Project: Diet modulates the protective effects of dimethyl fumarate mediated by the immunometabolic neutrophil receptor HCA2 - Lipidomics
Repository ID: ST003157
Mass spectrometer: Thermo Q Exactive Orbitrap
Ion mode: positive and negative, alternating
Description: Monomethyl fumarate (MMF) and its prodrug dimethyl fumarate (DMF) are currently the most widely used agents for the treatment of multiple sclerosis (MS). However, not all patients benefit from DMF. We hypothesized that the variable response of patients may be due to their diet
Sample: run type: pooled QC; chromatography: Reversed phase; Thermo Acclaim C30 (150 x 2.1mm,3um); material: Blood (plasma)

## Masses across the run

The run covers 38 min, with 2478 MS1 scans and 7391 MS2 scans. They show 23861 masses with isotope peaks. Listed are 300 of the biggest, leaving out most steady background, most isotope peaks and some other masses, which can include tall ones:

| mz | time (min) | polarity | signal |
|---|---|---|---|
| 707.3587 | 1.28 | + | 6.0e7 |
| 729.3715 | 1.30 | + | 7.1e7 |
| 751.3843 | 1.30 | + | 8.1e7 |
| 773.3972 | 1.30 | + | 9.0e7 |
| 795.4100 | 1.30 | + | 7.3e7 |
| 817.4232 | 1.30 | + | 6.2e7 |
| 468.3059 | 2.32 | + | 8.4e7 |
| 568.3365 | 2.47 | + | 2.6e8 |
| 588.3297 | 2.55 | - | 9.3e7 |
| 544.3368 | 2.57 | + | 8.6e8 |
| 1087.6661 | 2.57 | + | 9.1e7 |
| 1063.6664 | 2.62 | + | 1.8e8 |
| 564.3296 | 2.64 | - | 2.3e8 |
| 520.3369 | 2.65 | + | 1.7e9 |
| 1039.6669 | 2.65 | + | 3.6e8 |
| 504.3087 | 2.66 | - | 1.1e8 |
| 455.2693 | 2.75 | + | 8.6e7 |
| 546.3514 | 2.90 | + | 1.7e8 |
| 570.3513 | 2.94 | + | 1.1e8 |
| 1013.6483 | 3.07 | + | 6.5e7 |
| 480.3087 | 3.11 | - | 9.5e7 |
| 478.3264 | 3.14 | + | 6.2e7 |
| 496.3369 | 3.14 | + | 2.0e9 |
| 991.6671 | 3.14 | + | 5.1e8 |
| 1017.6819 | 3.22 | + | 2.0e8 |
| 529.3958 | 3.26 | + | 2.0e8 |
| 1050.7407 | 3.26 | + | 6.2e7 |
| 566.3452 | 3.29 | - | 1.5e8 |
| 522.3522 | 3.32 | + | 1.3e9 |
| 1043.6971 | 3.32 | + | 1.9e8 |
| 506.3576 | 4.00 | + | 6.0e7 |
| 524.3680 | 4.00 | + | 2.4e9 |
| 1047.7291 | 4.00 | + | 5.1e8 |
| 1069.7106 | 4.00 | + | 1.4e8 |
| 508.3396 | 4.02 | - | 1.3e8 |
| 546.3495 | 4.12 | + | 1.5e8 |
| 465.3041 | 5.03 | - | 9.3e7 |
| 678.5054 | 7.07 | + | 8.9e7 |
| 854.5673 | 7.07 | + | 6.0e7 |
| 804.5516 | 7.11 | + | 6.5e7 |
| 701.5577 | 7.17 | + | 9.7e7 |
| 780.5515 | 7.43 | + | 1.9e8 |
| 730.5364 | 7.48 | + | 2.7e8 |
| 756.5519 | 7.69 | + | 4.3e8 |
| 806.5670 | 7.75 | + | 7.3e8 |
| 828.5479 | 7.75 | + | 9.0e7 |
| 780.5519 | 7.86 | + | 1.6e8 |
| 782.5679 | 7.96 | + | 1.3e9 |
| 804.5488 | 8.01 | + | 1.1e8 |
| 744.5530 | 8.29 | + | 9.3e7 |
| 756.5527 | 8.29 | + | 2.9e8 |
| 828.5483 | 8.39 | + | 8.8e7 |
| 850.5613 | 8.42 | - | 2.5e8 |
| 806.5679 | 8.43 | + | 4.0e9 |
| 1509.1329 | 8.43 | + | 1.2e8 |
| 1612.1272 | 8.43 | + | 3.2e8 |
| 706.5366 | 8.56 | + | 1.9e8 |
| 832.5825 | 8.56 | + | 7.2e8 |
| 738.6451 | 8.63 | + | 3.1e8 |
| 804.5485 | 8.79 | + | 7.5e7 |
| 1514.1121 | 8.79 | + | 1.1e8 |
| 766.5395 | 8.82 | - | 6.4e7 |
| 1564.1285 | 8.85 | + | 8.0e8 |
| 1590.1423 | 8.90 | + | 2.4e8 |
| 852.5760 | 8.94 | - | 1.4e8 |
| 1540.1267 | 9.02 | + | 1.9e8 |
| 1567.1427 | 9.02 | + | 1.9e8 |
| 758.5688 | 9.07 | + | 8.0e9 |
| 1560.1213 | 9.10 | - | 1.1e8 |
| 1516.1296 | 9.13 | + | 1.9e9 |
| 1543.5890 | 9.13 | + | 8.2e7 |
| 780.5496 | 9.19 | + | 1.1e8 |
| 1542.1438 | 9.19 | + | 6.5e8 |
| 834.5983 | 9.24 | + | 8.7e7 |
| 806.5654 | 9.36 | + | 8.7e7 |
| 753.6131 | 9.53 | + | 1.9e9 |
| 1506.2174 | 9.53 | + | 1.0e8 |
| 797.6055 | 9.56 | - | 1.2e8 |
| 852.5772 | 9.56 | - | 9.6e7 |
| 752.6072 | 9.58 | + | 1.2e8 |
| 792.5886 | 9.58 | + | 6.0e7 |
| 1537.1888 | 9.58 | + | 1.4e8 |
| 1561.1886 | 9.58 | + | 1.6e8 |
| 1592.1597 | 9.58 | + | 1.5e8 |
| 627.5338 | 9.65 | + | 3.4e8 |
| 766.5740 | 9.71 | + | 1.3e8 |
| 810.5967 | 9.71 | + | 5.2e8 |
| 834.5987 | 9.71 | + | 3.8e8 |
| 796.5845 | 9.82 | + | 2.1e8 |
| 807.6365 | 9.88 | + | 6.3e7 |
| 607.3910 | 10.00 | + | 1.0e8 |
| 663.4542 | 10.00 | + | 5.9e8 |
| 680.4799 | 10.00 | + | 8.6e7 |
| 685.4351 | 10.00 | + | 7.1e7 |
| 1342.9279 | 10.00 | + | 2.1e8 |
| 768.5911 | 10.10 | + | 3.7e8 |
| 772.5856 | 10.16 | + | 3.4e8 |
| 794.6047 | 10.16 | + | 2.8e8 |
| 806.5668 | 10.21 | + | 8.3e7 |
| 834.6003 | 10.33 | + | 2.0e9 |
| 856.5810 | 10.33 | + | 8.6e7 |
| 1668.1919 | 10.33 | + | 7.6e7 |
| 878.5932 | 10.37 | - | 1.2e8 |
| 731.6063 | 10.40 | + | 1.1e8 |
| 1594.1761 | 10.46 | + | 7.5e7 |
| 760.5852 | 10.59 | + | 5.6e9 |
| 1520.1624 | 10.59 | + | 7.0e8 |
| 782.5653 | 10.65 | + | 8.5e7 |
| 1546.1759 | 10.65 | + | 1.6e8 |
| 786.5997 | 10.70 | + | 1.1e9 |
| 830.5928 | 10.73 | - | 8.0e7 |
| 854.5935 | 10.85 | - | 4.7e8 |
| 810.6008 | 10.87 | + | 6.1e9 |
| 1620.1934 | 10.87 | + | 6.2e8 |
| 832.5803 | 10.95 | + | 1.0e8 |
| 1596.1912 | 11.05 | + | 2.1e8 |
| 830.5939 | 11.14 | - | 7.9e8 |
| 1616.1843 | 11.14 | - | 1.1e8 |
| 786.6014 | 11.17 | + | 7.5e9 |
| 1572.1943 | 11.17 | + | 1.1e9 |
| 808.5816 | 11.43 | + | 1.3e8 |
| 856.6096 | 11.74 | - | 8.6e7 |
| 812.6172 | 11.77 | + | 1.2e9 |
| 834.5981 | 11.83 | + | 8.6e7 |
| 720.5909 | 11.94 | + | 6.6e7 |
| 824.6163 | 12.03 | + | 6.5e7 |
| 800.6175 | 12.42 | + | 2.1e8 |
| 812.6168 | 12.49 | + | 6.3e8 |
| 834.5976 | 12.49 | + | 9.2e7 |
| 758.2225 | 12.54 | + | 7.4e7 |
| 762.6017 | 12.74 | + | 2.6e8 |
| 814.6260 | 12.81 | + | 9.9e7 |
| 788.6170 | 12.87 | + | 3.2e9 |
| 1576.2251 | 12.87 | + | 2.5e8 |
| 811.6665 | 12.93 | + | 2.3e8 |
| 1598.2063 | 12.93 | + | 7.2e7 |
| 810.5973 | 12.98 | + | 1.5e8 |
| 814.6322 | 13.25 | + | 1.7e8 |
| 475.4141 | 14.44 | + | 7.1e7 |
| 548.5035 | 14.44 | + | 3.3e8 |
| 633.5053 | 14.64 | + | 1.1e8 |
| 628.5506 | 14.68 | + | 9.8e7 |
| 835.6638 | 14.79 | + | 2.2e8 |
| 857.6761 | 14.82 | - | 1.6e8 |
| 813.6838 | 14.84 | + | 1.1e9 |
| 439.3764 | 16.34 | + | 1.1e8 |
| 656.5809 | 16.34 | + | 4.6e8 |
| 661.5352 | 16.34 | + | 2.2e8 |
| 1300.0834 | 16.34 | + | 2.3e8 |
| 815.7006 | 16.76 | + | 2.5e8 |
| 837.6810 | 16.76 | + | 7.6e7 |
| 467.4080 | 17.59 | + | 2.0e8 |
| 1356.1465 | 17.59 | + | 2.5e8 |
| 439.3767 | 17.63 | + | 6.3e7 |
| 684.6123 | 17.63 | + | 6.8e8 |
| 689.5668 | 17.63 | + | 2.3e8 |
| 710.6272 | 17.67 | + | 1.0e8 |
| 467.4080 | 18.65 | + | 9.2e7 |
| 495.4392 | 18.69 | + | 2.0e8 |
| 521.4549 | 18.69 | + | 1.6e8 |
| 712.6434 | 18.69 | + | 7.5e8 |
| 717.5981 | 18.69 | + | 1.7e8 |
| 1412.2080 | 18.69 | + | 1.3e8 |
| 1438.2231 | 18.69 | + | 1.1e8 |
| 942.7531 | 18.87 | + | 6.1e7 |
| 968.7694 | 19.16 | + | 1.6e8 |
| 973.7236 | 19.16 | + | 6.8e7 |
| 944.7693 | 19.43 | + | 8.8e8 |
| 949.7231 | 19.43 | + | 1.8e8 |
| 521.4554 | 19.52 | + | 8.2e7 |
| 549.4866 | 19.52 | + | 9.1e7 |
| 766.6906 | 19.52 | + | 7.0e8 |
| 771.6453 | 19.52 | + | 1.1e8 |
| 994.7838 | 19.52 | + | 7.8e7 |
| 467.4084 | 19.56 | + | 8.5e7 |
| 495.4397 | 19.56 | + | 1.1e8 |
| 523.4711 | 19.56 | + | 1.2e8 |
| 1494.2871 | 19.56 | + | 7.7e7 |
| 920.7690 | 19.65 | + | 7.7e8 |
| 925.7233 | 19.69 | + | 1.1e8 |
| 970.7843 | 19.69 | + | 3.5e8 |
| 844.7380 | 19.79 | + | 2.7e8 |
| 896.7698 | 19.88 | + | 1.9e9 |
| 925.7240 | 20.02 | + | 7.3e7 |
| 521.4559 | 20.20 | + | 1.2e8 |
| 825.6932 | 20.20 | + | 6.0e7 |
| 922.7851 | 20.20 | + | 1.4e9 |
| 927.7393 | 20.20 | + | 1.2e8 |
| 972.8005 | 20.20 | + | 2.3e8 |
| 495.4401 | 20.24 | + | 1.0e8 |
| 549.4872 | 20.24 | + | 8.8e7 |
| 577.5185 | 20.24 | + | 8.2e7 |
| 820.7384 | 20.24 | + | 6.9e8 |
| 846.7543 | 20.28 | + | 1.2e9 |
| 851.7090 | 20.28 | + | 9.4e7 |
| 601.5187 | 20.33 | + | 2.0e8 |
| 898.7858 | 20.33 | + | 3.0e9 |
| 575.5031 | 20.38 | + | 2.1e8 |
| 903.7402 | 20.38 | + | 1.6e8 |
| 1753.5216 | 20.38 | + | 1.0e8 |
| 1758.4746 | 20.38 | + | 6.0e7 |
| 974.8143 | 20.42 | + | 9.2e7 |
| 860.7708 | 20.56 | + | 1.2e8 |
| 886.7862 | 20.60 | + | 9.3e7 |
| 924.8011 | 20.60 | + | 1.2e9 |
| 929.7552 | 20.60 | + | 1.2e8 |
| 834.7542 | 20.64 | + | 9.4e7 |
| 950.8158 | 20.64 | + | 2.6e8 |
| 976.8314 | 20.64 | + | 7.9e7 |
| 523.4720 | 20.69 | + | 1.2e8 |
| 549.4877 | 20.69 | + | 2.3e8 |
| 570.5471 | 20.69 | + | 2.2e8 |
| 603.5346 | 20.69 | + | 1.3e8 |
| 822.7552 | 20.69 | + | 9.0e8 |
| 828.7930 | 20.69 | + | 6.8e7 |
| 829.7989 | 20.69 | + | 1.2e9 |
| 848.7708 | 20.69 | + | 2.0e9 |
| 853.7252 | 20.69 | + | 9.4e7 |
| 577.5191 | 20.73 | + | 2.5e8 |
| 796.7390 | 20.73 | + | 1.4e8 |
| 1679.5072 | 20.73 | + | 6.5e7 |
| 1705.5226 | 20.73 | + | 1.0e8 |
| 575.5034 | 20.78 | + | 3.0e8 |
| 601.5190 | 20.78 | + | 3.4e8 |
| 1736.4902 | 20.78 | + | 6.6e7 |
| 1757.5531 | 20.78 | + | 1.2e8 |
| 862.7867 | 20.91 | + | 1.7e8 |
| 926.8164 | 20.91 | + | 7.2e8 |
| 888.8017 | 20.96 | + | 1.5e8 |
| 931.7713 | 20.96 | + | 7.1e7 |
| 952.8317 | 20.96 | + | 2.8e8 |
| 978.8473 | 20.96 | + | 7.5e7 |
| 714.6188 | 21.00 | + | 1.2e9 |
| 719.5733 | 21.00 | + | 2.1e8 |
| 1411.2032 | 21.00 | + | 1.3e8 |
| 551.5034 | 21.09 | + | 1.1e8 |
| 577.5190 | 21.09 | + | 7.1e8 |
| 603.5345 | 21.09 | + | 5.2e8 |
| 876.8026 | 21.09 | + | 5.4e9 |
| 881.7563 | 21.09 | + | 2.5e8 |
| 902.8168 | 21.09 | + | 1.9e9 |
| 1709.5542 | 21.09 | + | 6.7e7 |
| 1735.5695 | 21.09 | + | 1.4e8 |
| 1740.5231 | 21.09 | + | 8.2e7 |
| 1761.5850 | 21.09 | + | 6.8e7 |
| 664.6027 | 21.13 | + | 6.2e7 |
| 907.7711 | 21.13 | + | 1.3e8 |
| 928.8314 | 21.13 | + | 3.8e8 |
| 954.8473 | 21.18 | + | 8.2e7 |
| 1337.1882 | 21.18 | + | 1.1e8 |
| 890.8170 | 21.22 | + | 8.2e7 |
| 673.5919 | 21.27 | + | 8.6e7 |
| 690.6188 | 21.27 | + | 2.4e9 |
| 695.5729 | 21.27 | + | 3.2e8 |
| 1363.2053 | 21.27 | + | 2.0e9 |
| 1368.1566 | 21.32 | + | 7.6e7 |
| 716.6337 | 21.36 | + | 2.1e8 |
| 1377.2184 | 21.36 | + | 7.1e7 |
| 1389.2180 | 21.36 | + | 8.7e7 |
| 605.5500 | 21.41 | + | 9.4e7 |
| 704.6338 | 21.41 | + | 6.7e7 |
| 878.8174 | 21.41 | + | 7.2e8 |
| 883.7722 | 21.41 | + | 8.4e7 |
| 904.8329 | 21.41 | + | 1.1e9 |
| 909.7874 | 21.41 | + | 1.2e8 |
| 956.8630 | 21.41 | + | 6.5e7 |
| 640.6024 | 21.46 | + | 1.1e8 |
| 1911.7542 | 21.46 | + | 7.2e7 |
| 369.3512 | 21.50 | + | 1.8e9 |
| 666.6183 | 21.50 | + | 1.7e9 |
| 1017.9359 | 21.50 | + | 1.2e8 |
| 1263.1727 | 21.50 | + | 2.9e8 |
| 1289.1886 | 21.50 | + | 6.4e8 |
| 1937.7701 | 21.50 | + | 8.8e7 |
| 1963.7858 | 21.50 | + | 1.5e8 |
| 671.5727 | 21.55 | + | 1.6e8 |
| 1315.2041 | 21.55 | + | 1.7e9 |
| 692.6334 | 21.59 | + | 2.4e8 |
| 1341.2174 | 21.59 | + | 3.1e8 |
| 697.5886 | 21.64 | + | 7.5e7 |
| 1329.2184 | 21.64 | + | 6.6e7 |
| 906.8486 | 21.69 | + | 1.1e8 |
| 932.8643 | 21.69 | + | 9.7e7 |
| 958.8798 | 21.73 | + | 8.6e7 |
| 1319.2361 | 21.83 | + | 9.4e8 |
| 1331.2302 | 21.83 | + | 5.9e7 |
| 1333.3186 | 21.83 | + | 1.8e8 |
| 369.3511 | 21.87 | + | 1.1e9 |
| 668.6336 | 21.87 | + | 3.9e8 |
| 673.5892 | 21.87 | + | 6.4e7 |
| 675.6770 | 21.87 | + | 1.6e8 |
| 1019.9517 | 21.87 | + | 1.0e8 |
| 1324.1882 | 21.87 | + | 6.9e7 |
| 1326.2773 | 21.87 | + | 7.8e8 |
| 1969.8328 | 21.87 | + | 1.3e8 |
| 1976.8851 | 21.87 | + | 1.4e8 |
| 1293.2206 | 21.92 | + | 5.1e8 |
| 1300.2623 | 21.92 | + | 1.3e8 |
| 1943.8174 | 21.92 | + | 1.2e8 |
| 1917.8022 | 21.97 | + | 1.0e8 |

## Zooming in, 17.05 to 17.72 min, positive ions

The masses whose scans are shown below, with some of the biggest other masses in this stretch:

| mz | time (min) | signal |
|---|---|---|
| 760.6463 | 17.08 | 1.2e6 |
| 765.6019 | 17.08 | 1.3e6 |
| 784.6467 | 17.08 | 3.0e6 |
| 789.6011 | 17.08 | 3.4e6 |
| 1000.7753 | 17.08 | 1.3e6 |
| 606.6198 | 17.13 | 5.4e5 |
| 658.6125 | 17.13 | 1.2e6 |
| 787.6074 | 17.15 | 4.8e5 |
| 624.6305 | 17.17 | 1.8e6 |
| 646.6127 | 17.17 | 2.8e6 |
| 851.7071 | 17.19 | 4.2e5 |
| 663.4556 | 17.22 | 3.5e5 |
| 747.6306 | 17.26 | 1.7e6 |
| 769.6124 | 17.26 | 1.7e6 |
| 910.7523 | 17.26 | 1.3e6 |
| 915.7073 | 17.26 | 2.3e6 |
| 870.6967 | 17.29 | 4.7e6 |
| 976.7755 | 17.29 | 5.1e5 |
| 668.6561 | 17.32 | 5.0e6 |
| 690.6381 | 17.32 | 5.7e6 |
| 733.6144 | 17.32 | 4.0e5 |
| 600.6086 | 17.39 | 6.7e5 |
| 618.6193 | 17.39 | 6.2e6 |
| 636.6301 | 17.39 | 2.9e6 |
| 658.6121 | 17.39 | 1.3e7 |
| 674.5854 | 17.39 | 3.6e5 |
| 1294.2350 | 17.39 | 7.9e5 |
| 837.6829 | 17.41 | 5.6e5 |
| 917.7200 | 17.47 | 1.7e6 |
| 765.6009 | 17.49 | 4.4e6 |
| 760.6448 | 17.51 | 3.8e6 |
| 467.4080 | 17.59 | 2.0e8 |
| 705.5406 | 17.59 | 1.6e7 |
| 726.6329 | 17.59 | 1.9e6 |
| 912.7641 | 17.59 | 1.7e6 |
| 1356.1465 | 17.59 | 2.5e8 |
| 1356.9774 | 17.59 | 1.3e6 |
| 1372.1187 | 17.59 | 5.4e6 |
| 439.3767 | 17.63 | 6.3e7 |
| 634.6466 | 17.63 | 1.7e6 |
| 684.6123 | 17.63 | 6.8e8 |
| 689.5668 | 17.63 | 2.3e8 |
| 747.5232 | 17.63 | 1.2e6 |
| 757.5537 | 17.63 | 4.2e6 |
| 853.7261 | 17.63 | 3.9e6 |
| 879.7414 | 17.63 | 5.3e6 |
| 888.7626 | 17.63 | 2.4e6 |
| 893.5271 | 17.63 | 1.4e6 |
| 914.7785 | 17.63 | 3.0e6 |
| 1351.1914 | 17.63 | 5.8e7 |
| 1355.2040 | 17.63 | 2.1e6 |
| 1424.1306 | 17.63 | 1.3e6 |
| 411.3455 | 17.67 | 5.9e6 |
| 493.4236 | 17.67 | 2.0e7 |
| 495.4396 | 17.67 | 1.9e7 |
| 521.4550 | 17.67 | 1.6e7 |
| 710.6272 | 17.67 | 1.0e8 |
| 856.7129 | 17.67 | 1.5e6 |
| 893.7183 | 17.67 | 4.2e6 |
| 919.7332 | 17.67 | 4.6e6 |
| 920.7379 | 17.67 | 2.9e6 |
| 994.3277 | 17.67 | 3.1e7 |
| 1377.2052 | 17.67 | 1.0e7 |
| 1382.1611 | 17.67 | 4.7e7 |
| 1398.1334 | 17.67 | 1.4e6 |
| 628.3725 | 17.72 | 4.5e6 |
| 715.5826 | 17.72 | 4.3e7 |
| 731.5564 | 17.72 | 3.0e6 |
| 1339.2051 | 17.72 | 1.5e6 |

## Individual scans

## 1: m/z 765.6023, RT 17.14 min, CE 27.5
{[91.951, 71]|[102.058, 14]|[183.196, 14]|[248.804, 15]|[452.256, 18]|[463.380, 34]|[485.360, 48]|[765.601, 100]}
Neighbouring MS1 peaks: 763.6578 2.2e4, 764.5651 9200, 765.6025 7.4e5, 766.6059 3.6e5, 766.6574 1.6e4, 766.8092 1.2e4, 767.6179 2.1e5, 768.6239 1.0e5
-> Composition C47H82NaO6+; not identified further. Another ion of the same compound would help confirm this.

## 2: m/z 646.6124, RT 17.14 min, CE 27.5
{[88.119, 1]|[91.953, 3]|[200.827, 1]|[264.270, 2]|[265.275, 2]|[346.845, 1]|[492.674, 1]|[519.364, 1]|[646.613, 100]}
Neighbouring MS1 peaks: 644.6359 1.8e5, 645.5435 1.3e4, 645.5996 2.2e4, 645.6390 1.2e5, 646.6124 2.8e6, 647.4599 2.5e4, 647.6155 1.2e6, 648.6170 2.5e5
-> Composition C40H81NNaO3+; not identified further. Another ion of the same compound would help confirm this.

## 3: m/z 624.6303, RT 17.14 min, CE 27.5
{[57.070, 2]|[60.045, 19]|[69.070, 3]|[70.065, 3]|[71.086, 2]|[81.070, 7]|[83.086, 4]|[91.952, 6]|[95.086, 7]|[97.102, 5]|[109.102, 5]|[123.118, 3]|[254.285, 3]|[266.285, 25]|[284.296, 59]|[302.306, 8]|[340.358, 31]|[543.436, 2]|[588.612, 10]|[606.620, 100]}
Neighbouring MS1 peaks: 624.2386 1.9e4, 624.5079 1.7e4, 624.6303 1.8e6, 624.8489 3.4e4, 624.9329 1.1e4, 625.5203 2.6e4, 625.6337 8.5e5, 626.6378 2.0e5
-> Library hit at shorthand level: Cer 40:0;O2 | C40H81NO3 | [M+H]+.
Peaks: 95.086 C7H11+ | 97.102 C7H13+ | 109.102 C8H13+ | 123.118 C9H15+ | 254.285 C17H36N+ | 266.285 C18H36N+ | 284.296 C18H38NO+ | 302.306 C18H40NO2+ | 340.358 C22H46NO+ | 588.612 C40H78NO+ (loss of 2 H2O) | 606.620 C40H80NO2+ (loss of H2O)

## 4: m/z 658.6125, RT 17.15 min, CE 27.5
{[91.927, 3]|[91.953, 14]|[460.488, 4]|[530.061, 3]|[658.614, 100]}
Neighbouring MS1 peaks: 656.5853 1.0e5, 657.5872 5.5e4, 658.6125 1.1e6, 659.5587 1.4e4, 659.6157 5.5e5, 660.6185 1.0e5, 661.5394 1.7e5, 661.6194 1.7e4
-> Tentative composition C41H81NNaO3+. Another ion of the same compound would help confirm this.

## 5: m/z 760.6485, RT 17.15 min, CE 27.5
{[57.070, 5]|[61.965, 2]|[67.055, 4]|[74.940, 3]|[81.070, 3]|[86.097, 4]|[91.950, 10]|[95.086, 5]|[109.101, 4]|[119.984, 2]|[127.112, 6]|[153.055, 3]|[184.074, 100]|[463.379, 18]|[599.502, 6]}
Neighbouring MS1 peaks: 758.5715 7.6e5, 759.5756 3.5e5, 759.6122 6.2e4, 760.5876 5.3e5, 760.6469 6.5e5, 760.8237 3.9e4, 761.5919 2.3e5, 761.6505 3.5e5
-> Small ions: 95.086 C7H11+, 57.070 C4H9+. No confident formula. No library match.

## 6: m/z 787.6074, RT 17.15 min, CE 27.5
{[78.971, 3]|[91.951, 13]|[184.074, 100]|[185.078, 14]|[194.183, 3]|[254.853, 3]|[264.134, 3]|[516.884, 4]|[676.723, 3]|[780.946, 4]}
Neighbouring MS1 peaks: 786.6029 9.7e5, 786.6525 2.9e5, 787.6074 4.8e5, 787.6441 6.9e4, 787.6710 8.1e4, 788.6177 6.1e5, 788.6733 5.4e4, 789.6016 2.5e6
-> Composition C44H85NO8P+; not identified further. Likely class: Glycerophospholipids. What was isolated is the M+1 isotope of that ion.

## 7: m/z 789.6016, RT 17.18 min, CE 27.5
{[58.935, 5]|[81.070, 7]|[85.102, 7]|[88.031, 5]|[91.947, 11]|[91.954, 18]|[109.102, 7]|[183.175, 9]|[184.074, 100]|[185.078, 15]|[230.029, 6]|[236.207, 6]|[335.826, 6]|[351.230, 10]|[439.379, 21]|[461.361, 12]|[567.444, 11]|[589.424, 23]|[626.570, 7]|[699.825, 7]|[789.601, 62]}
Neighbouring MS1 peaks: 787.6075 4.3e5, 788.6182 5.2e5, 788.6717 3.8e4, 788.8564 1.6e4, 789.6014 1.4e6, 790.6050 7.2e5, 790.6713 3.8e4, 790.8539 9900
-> Small ions: 109.102 C8H13+, 85.102 C6H13+, 81.070 C6H9+. No confident formula. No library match.

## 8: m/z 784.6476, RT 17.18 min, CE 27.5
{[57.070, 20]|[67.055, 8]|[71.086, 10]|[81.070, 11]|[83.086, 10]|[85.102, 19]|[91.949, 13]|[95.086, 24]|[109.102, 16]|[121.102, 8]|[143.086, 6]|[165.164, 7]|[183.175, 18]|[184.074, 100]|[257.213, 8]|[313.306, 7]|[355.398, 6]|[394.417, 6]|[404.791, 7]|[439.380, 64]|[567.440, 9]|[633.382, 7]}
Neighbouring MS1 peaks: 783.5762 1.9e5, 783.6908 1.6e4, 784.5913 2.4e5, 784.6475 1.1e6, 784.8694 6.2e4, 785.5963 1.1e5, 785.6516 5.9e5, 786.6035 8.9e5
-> [M+NH4]+ of TG 46:6, C49H82O6 (rule-based lipid annotation). Sum composition; the individual chains are not resolved.
Peaks: 57.070 C4H9+ | 67.055 C5H7+ | 71.086 C5H11+ | 81.070 C6H9+ | 83.086 C6H11+ | 85.102 C6H13+ | 95.086 C7H11+ | 109.102 C8H13+ | 121.102 C9H13+ | 143.086 C11H11+ | 165.164 C12H21+ | 183.175 C12H23O+ | 257.213 C15H29O3+ | 439.380 C27H51O4+ | 567.440 C37H59O4+

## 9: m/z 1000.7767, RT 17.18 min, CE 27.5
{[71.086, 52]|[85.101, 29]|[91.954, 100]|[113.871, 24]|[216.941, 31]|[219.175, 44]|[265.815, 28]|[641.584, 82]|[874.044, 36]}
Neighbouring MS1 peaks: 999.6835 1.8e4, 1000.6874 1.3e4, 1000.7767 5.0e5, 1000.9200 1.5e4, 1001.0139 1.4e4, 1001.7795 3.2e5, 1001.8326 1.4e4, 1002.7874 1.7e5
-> Small ions: 85.101 C6H13+, 71.086 C5H11+. No confident formula. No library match.

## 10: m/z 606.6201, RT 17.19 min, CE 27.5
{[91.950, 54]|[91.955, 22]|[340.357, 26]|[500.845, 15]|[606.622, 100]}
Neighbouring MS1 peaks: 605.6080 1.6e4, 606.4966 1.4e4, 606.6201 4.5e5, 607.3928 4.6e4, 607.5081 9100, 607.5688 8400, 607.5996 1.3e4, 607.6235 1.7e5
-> Appears at about the same time as scan 3, and together they fit one molecule, C40H81NO3, as [M+H]+ there and [M+H-H2O]+ here. So this ion is probably C40H80NO2+.

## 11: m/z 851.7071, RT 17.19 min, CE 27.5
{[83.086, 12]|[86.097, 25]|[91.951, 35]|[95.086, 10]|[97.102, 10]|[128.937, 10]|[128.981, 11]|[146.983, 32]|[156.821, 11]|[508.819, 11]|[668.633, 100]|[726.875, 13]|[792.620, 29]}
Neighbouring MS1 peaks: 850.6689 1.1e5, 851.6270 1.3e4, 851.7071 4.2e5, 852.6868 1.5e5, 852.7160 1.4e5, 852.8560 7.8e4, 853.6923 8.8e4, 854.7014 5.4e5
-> Small ions: 97.102 C7H13+, 95.086 C7H11+, 86.097 C5H12N+, 83.086 C6H11+. Often a marker: 86.097 (leucine or isoleucine immonium); isomers are possible. No confident formula. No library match.

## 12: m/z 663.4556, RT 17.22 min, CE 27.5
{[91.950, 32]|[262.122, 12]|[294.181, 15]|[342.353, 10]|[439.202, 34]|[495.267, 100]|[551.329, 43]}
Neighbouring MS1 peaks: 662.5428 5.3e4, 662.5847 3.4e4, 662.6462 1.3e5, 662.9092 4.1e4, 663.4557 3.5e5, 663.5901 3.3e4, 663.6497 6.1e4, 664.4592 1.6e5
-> [M+H]+ of C42H63O4P, probably Tris(2,4-di-tert-butylphenyl)phosphate, CC(C)(C)c1ccc(OP(=O)(Oc2ccc(C(C)(C)C)cc2C(C)(C)C)Oc2ccc(C(C)(C)C)cc2C(C)(C)C)c(C(C)(C)C)c1.
Chance of each structure for C42H63O4P [M+H]+: Tris(2,4-di-tert-butylphenyl)phosphate, CC(C)(C)c1ccc(OP(=O)(Oc2ccc(C(C)(C)C)cc2C(C)(C)C)Oc2ccc(C(C)(C)C)cc2C(C)(C)C)c(C(C)(C)C)c1: 76% | tris(3,5-ditert-butylphenyl) phosphate, CC(C)(C)c1cc(OP(=O)(Oc2cc(C(C)(C)C)cc(C(C)(C)C)c2)Oc2cc(C(C)(C)C)cc(C(C)(C)C)c2)cc(C(C)(C)C)c1: 4% | none of these: 20%
Peaks: 439.202 C26H32O4P+ | 495.267 C30H40O4P+ | 551.329 C34H48O4P+

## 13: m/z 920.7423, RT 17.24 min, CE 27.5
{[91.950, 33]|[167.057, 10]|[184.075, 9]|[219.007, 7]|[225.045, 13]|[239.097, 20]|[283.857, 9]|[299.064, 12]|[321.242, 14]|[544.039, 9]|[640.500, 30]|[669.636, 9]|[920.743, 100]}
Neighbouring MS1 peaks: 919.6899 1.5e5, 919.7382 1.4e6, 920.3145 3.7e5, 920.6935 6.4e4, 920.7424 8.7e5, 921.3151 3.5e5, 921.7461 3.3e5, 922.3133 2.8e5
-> Tentative composition C57H100NaO7+. What was isolated is the M+1 isotope of that ion.

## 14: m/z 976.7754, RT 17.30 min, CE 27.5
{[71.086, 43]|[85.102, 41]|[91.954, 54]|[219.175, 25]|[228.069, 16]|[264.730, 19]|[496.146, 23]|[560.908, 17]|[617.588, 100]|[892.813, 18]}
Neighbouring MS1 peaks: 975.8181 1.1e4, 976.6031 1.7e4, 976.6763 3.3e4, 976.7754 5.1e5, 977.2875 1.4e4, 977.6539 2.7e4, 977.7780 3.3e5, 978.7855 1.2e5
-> Small ions: 85.102 C6H13+, 71.086 C5H11+. No confident formula. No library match.

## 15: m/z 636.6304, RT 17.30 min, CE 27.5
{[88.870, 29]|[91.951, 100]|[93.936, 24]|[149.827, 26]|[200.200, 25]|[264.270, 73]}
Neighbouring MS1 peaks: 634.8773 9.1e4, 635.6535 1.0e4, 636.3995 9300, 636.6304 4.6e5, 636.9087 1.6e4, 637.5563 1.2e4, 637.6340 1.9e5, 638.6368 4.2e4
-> Tentative composition C41H82NO3+. Much of the strong signal is not assigned to this ion.

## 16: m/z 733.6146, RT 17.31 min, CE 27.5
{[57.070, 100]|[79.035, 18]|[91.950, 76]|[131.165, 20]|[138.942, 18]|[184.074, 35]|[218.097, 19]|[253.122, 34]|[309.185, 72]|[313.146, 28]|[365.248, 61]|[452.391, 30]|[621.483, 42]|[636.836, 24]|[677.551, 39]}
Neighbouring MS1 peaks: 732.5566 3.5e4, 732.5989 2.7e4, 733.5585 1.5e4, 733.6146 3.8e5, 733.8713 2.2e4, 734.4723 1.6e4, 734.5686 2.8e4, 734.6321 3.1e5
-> Losses from the precursor: C4H8 to 677.551. Small ions: 57.070 C4H9+. No confident formula. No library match.

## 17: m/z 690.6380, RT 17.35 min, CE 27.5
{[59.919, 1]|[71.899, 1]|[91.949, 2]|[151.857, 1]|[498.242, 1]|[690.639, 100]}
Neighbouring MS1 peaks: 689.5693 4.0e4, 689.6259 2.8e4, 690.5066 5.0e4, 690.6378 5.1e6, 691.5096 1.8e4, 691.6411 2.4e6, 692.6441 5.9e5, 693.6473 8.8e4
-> Composition C42H85NNaO4+; not identified further. Another ion of the same compound would help confirm this.

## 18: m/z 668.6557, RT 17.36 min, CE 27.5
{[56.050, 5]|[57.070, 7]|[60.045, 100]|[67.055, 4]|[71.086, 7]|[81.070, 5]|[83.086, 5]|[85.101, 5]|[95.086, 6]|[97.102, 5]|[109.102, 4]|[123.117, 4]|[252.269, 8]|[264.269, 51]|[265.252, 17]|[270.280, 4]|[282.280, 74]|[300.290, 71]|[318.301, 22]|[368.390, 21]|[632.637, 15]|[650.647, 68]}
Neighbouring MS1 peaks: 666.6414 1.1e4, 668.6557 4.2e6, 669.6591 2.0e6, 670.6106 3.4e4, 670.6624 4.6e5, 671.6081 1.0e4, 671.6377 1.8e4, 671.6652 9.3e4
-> A weak lead: Cer 42:0;O3, C42H85NO4, [M+H]+.
Peaks: 56.050 C3H6N+ | 57.070 C4H9+ | 60.045 C2H6NO+ | 71.086 C5H11+ | 81.070 C6H9+ | 83.086 C6H11+ | 85.101 C6H13+ | 95.086 C7H11+ | 97.102 C7H13+ | 252.269 C17H34N+ | 264.269 C18H34N+ | 265.252 C18H33O+ | 270.280 C17H36NO+ | 282.280 C18H36NO+ | 300.290 C18H38NO2+ | 318.301 C18H40NO3+ | 368.390 C24H50NO+ | 632.637 C42H82NO2+ (loss of 2 H2O) | 650.647 C42H84NO3+ (loss of H2O)

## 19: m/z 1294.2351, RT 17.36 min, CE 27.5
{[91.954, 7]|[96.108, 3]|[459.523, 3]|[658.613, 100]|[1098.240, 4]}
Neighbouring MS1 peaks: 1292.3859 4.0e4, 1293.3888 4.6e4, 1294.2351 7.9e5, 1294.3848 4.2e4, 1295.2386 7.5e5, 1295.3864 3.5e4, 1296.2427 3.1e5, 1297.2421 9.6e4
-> Elutes with scan 15, and together they fit one molecule, C41H81NO3, as [M+H]+ there and [2M+Na]+ here. The ion is then C82H162N2NaO6+.

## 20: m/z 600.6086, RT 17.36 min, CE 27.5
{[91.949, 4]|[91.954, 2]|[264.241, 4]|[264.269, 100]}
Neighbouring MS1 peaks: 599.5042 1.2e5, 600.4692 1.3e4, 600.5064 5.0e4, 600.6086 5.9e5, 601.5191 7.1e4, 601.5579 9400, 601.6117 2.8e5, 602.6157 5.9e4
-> Tentative composition C41H78NO+. Another ion of the same compound would help confirm this.
Peaks: 264.269 C18H34N+

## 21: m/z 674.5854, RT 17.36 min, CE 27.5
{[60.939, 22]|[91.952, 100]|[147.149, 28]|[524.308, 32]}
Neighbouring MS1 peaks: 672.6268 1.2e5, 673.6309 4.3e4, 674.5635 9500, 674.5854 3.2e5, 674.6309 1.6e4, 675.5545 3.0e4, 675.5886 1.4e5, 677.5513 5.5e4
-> Appears at about the same time as scan 15, and the two masses fit one molecule, C41H81NO3, as [M+H]+ there and [M+K]+ here. The ion is then C41H81KNO3+.

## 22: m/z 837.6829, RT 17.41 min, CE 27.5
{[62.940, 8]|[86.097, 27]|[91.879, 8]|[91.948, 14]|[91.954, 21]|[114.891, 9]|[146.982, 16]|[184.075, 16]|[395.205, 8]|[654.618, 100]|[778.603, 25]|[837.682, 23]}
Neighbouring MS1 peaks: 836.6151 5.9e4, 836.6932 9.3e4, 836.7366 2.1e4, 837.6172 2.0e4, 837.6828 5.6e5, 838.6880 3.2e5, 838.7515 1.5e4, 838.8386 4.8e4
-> Probably SM 42:1;O2, C47H95N2O6P, as [M+Na]+.
Peaks: 86.097 C5H12N+ | 146.982 C2H5NaO4P+ | 837.682 C47H95N2NaO6P+ (precursor)

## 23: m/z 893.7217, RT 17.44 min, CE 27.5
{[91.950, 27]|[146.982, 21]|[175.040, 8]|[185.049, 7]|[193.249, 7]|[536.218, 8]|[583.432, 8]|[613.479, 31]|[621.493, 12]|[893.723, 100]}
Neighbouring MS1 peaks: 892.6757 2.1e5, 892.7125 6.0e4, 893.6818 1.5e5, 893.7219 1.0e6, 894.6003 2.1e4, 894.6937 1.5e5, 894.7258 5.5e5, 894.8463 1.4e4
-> Composition C55H98NaO7+; not identified further. This scan alone may not settle the call.

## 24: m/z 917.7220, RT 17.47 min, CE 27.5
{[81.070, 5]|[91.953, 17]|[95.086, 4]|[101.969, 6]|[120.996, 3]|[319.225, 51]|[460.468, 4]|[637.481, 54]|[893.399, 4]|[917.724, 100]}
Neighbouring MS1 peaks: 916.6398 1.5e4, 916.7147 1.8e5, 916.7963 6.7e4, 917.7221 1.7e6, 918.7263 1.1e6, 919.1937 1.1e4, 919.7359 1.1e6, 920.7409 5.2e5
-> Likely formula C57H98O7 ([M+Na]+, ion C57H98NaO7+). Likely class: Glycerolipids.
Peaks: 81.070 C6H9+ | 95.086 C7H11+ | 319.225 C18H32NaO3+ | 917.724 C57H98NaO7+ (precursor)

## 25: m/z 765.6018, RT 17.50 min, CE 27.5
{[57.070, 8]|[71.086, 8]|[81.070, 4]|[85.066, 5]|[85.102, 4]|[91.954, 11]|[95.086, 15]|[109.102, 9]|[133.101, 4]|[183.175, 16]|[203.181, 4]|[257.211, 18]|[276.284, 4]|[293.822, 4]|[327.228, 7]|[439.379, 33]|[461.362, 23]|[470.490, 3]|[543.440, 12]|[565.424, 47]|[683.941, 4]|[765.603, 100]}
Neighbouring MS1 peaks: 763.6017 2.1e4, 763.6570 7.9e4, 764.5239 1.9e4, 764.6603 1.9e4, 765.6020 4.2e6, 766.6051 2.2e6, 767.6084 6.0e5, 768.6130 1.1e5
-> Tentative composition C47H82NaO6+.
Peaks: 57.070 C4H9+ | 71.086 C5H11+ | 81.070 C6H9+ | 85.102 C6H13+ | 95.086 C7H11+ | 109.102 C8H13+ | 133.101 C10H13+ | 183.175 C12H23O+ | 203.181 C15H23+ | 257.211 C15H29O3+ | 565.424 C35H58NaO4+ | 765.603 C47H82NaO6+ (precursor)

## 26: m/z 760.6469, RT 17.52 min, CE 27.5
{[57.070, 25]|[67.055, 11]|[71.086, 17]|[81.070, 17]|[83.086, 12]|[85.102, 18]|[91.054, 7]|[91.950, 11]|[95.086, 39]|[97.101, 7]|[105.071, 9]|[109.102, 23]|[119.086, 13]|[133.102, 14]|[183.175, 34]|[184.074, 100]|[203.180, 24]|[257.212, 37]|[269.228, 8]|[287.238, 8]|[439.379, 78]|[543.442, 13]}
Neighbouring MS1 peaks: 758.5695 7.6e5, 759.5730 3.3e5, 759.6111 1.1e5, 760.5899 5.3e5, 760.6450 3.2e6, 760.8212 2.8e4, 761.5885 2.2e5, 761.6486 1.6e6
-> Level 3: TG 44:4 | C47H82O6 | [M+NH4]+. Sum composition; the individual chains are not resolved.
Peaks: 57.070 C4H9+ | 67.055 C5H7+ | 71.086 C5H11+ | 81.070 C6H9+ | 83.086 C6H11+ | 85.102 C6H13+ | 91.054 C7H7+ | 95.086 C7H11+ | 97.101 C7H13+ | 105.071 C8H9+ | 109.102 C8H13+ | 119.086 C9H11+ | 133.102 C10H13+ | 183.175 C12H23O+ | 203.180 C15H23+ | 257.212 C15H29O3+ | 269.228 C20H29+ | 287.238 C20H31O+ | 439.379 C27H51O4+ | 543.442 C35H59O4+

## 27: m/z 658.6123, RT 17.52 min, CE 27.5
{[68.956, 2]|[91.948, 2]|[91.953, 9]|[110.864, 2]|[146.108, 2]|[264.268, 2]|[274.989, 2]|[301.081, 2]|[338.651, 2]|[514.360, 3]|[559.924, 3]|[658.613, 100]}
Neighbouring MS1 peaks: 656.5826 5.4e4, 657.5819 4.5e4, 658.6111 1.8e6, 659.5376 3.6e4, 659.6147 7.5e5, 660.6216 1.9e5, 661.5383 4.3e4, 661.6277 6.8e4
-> This mass peaks at the same time as that of scan 15, and together they fit one molecule, C41H81NO3, as [M+H]+ there and [M+Na]+ here. Going by this scan only: Likely inorganic or metal-containing ion.

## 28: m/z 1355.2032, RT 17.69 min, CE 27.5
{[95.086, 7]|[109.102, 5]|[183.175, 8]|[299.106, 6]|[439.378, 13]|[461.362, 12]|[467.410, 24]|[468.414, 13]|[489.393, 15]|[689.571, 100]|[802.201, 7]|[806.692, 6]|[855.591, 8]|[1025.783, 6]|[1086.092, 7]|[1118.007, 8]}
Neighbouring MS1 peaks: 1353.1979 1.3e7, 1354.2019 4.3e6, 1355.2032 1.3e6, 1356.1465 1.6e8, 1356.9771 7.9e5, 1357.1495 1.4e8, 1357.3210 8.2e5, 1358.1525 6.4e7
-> Small ions: 109.102 C8H13+, 95.086 C7H11+. No confident formula. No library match.

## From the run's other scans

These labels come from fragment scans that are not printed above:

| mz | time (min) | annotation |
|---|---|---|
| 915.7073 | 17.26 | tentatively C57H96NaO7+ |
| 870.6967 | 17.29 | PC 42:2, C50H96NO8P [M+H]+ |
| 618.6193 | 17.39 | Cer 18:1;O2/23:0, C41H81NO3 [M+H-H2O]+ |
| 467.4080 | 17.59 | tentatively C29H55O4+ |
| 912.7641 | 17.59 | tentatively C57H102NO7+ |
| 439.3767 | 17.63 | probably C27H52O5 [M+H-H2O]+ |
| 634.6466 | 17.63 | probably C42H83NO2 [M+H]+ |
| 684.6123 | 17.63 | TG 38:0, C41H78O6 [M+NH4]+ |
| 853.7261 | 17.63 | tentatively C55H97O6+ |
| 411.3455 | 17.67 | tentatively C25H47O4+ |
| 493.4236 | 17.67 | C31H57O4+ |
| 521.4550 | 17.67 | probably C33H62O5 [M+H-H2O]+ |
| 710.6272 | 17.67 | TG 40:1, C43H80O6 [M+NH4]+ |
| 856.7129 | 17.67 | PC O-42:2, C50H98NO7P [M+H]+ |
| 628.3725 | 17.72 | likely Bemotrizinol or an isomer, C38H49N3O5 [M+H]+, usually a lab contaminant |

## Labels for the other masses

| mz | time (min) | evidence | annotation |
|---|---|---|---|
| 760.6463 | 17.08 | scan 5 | unknown |
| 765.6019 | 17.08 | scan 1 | probably C47H82NaO6+ |
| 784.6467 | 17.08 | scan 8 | TG 46:6, C49H82O6 [M+NH4]+ |
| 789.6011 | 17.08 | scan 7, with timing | probably [M+Na]+ of the molecule that gives 784.6467 (TG 46:6) |
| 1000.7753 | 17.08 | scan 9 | unknown |
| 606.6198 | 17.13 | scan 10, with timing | probably [M+H-H2O]+ of the molecule that gives 624.6305 (putatively Cer 40:0;O2) |
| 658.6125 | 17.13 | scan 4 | tentatively C41H81NNaO3+ |
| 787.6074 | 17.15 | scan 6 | perhaps an isotope peak of C44H85NO8P+ |
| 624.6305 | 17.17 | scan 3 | putatively Cer 40:0;O2, C40H81NO3 [M+H]+ |
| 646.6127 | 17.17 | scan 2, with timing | probably [M+Na]+ of the molecule that gives 624.6305 (putatively Cer 40:0;O2) |
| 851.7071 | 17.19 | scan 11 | unknown |
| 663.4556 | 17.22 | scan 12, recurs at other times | likely Tris(2,4-di-tert-butylphenyl)phosphate, C42H63O4P [M+H]+, usually a lab contaminant (perhaps background, or a peak's tail) |
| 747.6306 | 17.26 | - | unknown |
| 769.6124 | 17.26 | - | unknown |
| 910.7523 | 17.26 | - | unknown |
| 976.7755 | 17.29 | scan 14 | unknown |
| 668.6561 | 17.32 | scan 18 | tentatively Cer 42:0;O3, C42H85NO4 [M+H]+ |
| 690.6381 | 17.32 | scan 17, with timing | probably [M+Na]+ of the molecule that gives 668.6561 (tentatively Cer 42:0;O3) |
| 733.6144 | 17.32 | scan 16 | unknown |
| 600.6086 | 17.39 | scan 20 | tentatively C41H78NO+ |
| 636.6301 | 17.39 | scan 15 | tentatively C41H82NO3+ (the spectrum may be mixed), which with 658.6121 and 674.5854 fits [M+H]+ of C41H81NO3 |
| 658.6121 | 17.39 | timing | probably [M+Na]+ of the molecule that gives 636.6301 (tentatively C41H81NO3) |
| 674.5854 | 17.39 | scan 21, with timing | probably [M+K]+ of the molecule that gives 636.6301 (tentatively C41H81NO3) |
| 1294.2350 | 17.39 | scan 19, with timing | probably [2M+Na]+ of the molecule that gives 618.6193 (Cer 18:1;O2/23:0) |
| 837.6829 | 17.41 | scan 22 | likely SM 42:1;O2, C47H95N2O6P [M+Na]+ |
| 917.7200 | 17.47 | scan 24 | probably C57H98O7 [M+Na]+ |
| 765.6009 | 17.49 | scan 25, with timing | probably [M+Na]+ of the molecule that gives 760.6448 (TG 44:4) |
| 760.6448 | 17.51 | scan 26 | TG 44:4, C47H82O6 [M+NH4]+ |
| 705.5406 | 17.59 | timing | probably [M+K]+ of the molecule that gives 684.6123 (TG 38:0) |
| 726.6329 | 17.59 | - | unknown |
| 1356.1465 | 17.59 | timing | probably [2M+Na]+ of the molecule that gives 684.6123 (TG 38:0) |
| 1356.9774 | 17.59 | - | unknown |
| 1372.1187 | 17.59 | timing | probably [2M+K]+ of the molecule that gives 684.6123 (TG 38:0) |
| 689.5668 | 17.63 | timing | probably [M+Na]+ of the molecule that gives 684.6123 (TG 38:0) |
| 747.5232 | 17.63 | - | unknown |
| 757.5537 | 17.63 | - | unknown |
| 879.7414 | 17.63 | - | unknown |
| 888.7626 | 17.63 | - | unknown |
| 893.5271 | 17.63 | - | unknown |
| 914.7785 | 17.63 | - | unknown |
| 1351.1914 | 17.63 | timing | probably [2M+NH4]+ of the molecule that gives 684.6123 (TG 38:0) |
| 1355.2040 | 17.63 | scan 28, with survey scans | probably an isotope peak of 1351.1914 |
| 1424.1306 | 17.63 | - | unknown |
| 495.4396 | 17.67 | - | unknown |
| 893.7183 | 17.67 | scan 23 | probably C55H98NaO7+ |
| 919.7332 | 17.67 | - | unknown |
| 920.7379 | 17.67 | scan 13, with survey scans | probably an isotope peak of 919.7332 |
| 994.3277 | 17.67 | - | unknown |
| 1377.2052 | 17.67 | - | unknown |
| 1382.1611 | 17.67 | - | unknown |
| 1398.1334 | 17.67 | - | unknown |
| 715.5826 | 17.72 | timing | probably [M+Na]+ of the molecule that gives 710.6272 (TG 40:1) |
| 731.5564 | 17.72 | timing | probably [M+K]+ of the molecule that gives 710.6272 (TG 40:1) |
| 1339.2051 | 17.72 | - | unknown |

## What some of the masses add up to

- At 17.08 min, 2 masses probably come from one molecule, TG 46:6 (C49H82O6): 784.6467 [M+NH4]+ and 789.6011 [M+Na]+.
- At 17.17 min, 3 masses probably come from one molecule, putatively Cer 40:0;O2 (C40H81NO3): 624.6305 [M+H]+, 646.6127 [M+Na]+ and 606.6198 [M+H-H2O]+.
- At 17.32 min, 2 masses probably come from one molecule, tentatively Cer 42:0;O3 (C42H85NO4): 668.6561 [M+H]+ and 690.6381 [M+Na]+.
- At 17.39 min, 2 masses probably come from one molecule, Cer 18:1;O2/23:0 (C41H81NO3): 618.6193 [M+H-H2O]+ and 1294.2350 [2M+Na]+.
- At 17.39 min, 3 masses probably come from one molecule, C41H81NO3: 636.6301 [M+H]+, 658.6121 [M+Na]+ and 674.5854 [M+K]+.
- At 17.51 min, 2 masses probably come from one molecule, TG 44:4 (C47H82O6): 760.6448 [M+NH4]+ and 765.6009 [M+Na]+.
- At 17.63 min, 6 masses probably come from one molecule, TG 38:0 (C41H78O6): 684.6123 [M+NH4]+, 689.5668 [M+Na]+, 705.5406 [M+K]+, 1356.1465 [2M+Na]+, 1351.1914 [2M+NH4]+ and 1372.1187 [2M+K]+.
- At 17.67 min, 3 masses probably come from one molecule, TG 40:1 (C43H80O6): 710.6272 [M+NH4]+, 715.5826 [M+Na]+ and 731.5564 [M+K]+.